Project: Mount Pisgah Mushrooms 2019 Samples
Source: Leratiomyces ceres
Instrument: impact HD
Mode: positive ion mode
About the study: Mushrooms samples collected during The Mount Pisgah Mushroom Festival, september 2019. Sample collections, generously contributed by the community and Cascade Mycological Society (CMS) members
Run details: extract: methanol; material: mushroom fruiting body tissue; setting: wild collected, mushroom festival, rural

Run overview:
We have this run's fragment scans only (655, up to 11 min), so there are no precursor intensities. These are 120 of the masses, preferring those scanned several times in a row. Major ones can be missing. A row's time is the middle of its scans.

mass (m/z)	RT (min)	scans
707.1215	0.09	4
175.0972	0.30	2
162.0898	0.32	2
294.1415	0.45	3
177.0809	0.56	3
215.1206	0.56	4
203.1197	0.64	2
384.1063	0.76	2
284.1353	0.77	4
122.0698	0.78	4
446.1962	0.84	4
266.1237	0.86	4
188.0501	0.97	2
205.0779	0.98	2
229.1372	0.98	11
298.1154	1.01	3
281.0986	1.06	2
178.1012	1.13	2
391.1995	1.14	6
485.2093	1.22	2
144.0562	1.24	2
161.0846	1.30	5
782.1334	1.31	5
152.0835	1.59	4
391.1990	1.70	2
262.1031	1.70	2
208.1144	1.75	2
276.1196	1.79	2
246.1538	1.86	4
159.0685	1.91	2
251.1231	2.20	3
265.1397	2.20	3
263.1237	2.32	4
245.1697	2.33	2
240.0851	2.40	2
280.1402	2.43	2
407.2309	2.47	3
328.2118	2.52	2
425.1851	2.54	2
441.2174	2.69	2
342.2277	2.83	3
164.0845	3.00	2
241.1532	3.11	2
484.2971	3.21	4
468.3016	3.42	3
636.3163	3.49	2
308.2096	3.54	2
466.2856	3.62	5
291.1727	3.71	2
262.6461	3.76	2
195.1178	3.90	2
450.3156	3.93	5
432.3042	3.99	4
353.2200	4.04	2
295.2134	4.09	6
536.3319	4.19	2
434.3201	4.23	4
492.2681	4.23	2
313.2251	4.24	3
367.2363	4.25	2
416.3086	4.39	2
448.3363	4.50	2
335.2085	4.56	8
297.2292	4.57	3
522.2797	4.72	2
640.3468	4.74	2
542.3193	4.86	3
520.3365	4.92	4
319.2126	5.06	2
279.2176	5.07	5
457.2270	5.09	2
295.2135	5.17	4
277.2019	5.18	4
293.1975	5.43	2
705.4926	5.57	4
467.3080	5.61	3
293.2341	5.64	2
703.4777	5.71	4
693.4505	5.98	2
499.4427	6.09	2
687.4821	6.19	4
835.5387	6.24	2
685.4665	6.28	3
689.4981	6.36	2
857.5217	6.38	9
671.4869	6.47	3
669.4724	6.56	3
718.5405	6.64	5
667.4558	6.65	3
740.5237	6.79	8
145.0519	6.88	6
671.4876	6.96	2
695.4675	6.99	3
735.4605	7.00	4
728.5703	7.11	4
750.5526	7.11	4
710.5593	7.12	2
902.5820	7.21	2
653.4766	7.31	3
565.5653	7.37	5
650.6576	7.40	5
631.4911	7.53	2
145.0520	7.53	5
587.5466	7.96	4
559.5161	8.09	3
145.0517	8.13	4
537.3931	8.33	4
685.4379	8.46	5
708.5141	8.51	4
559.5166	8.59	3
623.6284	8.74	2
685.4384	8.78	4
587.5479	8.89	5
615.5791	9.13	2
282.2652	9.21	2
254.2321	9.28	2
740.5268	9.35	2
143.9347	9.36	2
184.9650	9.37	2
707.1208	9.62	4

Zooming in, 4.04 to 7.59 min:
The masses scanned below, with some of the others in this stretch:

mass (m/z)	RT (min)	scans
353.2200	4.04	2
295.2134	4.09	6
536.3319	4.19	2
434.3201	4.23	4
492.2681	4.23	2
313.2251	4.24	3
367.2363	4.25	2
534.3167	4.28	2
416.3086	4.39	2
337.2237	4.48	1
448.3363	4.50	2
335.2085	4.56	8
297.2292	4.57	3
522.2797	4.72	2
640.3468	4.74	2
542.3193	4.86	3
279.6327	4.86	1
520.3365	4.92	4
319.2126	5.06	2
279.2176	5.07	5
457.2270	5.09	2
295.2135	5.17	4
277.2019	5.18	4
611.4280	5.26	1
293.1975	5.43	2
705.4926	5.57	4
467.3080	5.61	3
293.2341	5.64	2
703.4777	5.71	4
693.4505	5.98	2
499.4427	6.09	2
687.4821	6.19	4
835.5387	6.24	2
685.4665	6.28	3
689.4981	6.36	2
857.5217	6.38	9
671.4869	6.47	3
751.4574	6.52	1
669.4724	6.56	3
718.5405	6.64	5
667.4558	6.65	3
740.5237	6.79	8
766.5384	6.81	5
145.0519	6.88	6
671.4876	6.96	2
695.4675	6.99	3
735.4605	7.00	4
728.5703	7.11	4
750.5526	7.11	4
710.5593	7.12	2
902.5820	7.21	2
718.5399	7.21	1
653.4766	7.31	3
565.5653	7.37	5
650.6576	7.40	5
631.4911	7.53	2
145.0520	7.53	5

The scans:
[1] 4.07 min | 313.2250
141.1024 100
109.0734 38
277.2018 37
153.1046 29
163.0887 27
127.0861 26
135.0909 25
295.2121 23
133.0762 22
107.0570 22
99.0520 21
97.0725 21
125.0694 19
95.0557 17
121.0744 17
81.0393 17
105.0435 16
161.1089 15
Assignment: Small ions: 141.1024 C7H13N2O+, 135.0909 C8H11N2+, 133.0762 C8H9N2+.

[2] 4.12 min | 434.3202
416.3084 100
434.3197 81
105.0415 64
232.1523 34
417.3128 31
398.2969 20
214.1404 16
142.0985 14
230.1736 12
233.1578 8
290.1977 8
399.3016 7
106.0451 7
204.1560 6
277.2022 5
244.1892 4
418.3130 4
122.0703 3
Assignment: Losses from the precursor: H2O to 416.3084, 2 H2O to 398.2969.

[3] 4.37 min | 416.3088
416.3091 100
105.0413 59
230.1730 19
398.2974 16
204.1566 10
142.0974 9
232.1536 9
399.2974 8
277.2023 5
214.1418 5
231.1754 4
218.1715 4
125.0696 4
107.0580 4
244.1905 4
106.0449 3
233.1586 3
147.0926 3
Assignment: Losses from the precursor: H2O to 398.2974. Small ions: 142.0974 C6H12N3O+.

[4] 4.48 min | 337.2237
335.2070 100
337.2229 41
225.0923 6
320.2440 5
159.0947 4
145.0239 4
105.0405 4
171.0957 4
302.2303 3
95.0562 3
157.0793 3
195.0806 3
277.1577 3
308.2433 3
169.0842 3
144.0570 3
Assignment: Candidate ion formulas, none certain: C17H29N4O3+, score 0.10.

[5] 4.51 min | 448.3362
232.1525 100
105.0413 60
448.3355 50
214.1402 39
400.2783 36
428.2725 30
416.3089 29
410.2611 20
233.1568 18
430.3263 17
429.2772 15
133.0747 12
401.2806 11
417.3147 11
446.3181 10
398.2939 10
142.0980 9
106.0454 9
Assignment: Losses from the precursor: H2O to 430.3263, CH4O to 416.3089.

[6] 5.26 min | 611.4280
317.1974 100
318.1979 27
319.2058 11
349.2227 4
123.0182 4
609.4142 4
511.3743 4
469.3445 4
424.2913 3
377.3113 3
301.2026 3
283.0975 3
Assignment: Candidate ion formulas, none certain: C33H59N2O8+, score 0.34.

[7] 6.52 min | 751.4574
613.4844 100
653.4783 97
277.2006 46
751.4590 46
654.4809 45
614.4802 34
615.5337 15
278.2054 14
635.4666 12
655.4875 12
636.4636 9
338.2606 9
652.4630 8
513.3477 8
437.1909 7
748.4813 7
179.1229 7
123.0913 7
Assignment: Losses from the precursor: H3PO4 to 653.4783. Small ions: 123.0913 C7H11N2+.

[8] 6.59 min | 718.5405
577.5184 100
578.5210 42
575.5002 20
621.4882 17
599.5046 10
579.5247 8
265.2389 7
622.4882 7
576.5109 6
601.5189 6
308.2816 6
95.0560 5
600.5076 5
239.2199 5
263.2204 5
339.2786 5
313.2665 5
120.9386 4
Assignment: PE 34:1, C39H76NO8P, [M+H]+; phosphatidylethanolamine by its class-specific fragments. Only the total of carbons and double bonds is known.
Peak formulas, by exact mass: 263.2204 C14H31O4+ | 575.5002 C37H67O4+ | 576.5109 C33H71NO4P+ | 577.5184 C37H69O4+

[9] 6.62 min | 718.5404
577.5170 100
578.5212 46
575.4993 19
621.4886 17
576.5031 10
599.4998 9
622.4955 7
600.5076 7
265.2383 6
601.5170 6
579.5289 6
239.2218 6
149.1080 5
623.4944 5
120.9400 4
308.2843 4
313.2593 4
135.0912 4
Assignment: Lipid: PE 34:1 (C39H76NO8P, [M+H]+).
Peak formulas, by exact mass: 577.5170 C37H69O4+ | 622.4955 C37H69NO4P+

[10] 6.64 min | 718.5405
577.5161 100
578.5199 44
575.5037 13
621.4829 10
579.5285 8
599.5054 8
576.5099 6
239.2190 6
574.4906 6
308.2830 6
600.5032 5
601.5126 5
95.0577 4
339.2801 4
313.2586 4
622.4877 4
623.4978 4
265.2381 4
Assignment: PE 34:1, C39H76NO8P, [M+H]+; phosphatidylethanolamine by its class-specific fragments.
Peak formulas, by exact mass: 575.5037 C37H67O4+ | 577.5161 C37H69O4+ | 621.4829 C34H70O7P+

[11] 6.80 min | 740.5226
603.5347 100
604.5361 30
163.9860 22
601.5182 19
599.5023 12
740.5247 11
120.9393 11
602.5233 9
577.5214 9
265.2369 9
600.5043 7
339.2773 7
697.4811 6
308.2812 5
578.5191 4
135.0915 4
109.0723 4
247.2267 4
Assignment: Tentative composition C41H75NO8P+.
Peak formulas, by exact mass: 599.5023 C39H67O4+ | 601.5182 C39H69O4+ | 603.5347 C39H71O4+ | 697.4811 C39H70O8P+ | 740.5247 C41H75NO8P+ precursor

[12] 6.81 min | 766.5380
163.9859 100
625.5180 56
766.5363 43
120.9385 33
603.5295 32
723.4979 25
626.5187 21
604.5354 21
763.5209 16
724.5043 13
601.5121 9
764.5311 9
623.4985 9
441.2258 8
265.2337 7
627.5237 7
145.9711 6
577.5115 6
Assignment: Tentative composition C43H77NO8P+.
Peak formulas, by exact mass: 625.5180 C41H69O4+ | 723.4979 C41H72O8P+ | 724.5043 C41H73O8P+•

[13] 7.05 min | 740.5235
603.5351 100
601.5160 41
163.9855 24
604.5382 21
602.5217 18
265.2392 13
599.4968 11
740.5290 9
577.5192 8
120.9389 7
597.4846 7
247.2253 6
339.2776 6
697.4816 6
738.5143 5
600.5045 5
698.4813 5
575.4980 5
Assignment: Probably PE 36:4, C41H74NO8P, as [M+H]+.
Peak formulas, by exact mass: 577.5192 C37H69O4+ | 601.5160 C39H69O4+ | 603.5351 C39H71O4+ | 697.4816 C39H70O8P+ | 740.5290 C41H75NO8P+ precursor

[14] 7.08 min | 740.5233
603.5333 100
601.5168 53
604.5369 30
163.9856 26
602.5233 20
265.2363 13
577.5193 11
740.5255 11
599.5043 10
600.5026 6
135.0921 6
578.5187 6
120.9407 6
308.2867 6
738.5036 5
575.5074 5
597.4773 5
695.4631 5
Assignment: Tentative composition C41H75NO8P+.
Peak formulas, by exact mass: 577.5193 C37H69O4+ | 599.5043 C39H67O4+ | 601.5168 C39H69O4+ | 603.5333 C39H71O4+ | 695.4631 C39H68O8P+ | 740.5255 C41H75NO8P+ precursor

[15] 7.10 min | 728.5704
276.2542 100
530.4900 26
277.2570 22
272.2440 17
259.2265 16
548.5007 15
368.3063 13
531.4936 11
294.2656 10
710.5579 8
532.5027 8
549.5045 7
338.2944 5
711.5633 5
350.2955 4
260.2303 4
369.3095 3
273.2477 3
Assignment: A weak lead: HexCer 35:2;O3, C41H77NO9, [M+H]+. A better scan would help confirm this.
Peak formulas, by exact mass: 259.2265 C15H31O3+ | 276.2542 C15H34NO3+ | 368.3063 C26H40O+• | 548.5007 C35H66NO3+ | 710.5579 C41H76NO8+

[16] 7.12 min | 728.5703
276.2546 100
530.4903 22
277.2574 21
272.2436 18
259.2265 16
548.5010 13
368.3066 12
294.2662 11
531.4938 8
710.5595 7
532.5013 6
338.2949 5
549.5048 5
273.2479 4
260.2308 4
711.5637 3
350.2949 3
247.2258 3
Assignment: Probably HexCer 35:2;O3, C41H77NO9, as [M+H]+. A better scan would help confirm this.
Peak formulas, by exact mass: 259.2265 C15H31O3+ | 276.2546 C15H34NO3+ | 368.3066 C26H40O+• | 548.5010 C35H66NO3+ | 710.5595 C41H76NO8+

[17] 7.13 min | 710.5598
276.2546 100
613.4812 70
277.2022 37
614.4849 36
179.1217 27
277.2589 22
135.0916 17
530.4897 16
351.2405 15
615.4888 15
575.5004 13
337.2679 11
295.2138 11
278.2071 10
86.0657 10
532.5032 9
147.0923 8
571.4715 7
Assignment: Elutes with scan 16, and together they fit one molecule, C41H77NO9, as [M+H]+ there and [M+H-H2O]+ here. Without that clue: Probably HexCer 35:3;O2, C41H75NO8, as [M+H]+. A better scan would help confirm this.
Peak formulas, by exact mass: 276.2546 C15H34NO3+ | 277.2022 C14H29O5+ | 295.2138 C17H29NO3+• | 351.2405 C20H33NO4+• | 575.5004 C37H67O4+ | 613.4812 C39H65O5+

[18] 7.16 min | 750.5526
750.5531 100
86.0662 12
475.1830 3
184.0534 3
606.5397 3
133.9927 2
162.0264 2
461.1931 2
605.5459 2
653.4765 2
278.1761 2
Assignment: Appears at about the same time as scan 16, and together they fit one molecule, C41H77NO9, as [M+H]+ there and [M+Na]+ here. Going by this scan only: Tentative composition C43H76NO9+. A better scan would help confirm this.

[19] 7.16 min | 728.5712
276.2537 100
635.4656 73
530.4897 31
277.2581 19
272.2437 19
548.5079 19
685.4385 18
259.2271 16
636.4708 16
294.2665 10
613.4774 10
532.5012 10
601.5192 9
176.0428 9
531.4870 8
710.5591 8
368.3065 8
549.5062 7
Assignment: Tentative composition C41H78NO9+. A better scan would help confirm this.

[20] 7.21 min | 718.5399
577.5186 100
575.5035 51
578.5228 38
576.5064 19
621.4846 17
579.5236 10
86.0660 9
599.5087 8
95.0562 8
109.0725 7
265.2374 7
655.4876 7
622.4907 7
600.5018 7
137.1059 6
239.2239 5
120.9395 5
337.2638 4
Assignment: PE 34:1, C39H76NO8P, [M+H]+; phosphatidylethanolamine by its class-specific fragments.
Peak formulas, by exact mass: 575.5035 C37H67O4+ | 577.5186 C37H69O4+ | 600.5018 C38H66NO4+ | 621.4846 C34H70O7P+

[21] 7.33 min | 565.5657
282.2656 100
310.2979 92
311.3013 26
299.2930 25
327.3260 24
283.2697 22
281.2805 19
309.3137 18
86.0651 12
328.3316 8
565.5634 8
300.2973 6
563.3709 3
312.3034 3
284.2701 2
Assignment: Candidate ion formulas, none certain: C36H73N2O2+, score 0.12.

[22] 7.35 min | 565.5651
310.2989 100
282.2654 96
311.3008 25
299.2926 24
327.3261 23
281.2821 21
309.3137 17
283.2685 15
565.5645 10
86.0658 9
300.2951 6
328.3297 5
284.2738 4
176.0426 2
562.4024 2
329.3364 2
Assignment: Candidate ion formulas, none certain: C36H73N2O2+, score 0.10.

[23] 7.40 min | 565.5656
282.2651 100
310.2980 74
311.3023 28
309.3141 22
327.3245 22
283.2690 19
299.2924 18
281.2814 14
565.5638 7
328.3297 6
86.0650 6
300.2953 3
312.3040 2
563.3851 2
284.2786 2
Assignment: Candidate ion formulas, none certain: C36H73N2O2+, score 0.10.

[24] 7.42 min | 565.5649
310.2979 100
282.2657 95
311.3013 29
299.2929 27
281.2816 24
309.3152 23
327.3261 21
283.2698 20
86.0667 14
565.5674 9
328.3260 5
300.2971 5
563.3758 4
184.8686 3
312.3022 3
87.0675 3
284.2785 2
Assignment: Candidate ion formulas, none certain: C36H73N2O2+, score 0.09.

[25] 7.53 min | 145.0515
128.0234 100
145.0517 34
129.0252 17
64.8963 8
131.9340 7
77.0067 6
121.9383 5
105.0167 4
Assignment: Candidate ion formulas, none certain: C7H5N4+, score 0.31.

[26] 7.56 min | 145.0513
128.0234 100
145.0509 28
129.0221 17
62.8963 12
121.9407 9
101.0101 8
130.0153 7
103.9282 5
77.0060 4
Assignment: Losses from the precursor: NH3 to 128.0234. Candidate ion formulas, none certain: C7H5N4+, score 0.91. If right, neutral C7H4N4, [M+H]+.

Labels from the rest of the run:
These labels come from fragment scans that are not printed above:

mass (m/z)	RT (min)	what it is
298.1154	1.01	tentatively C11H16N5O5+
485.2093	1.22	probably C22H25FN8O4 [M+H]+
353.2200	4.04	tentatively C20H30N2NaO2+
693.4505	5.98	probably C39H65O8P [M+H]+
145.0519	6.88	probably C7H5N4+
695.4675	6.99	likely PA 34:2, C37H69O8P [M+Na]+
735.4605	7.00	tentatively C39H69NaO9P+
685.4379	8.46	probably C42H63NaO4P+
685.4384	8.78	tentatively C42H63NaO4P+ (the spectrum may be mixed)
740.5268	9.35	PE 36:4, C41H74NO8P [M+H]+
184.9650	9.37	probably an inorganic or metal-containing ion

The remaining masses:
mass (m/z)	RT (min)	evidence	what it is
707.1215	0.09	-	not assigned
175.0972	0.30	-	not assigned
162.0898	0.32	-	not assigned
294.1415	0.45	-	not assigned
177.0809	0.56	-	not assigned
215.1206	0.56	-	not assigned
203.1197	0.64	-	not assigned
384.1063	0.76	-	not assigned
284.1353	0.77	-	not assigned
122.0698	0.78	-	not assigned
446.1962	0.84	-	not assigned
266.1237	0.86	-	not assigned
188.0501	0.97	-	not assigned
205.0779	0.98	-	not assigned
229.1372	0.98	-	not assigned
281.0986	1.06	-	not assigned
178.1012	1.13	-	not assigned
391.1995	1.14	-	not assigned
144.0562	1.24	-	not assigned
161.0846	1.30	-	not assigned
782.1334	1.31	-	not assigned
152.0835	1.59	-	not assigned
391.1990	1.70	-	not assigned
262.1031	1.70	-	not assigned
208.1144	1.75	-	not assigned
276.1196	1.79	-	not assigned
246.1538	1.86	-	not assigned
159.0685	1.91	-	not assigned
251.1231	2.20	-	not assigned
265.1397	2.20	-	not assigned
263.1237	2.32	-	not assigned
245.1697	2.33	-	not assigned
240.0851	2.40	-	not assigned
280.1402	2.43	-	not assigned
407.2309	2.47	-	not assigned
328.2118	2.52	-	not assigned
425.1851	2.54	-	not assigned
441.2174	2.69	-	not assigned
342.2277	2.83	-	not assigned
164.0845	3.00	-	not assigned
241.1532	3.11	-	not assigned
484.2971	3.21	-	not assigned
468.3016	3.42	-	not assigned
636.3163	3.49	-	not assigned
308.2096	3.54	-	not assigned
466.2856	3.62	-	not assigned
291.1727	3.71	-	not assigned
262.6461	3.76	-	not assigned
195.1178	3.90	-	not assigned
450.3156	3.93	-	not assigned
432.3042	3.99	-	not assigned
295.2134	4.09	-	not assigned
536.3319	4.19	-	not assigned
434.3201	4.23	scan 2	not assigned
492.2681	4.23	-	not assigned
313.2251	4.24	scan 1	not assigned
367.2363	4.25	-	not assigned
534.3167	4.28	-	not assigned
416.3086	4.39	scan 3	not assigned
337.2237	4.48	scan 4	not assigned
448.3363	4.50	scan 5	not assigned
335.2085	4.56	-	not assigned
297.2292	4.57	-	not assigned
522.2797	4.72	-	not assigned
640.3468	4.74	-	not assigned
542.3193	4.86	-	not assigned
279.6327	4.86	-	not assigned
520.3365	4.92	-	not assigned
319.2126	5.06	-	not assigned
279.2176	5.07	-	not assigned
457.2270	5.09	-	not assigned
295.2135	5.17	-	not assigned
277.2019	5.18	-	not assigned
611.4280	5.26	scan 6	not assigned
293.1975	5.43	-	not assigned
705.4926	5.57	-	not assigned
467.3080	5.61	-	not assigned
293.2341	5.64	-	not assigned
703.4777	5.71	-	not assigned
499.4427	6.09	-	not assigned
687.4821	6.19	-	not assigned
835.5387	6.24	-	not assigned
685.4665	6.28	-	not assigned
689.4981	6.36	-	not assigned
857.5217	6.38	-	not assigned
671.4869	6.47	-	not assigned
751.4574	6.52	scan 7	not assigned
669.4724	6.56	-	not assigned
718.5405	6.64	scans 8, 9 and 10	PE 34:1, C39H76NO8P [M+H]+
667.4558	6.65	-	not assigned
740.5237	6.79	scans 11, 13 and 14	likely PE 36:4, C41H74NO8P [M+H]+
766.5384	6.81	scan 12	tentatively C43H77NO8P+
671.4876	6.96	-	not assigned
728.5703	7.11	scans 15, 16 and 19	likely HexCer 35:2;O3, C41H77NO9 [M+H]+
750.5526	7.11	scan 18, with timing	tentatively C43H76NO9+, though it may just be [M+Na]+ of the molecule that gives 728.5703 (likely HexCer 35:2;O3)
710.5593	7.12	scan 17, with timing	likely HexCer 35:3;O2, C41H75NO8 [M+H]+, though it may just be [M+H-H2O]+ of the molecule that gives 728.5703 (likely HexCer 35:2;O3)
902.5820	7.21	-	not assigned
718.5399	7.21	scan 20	PE 34:1, C39H76NO8P [M+H]+
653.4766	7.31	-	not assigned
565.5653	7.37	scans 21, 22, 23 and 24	not assigned
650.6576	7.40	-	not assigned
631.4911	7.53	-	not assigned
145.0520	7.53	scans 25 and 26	not assigned
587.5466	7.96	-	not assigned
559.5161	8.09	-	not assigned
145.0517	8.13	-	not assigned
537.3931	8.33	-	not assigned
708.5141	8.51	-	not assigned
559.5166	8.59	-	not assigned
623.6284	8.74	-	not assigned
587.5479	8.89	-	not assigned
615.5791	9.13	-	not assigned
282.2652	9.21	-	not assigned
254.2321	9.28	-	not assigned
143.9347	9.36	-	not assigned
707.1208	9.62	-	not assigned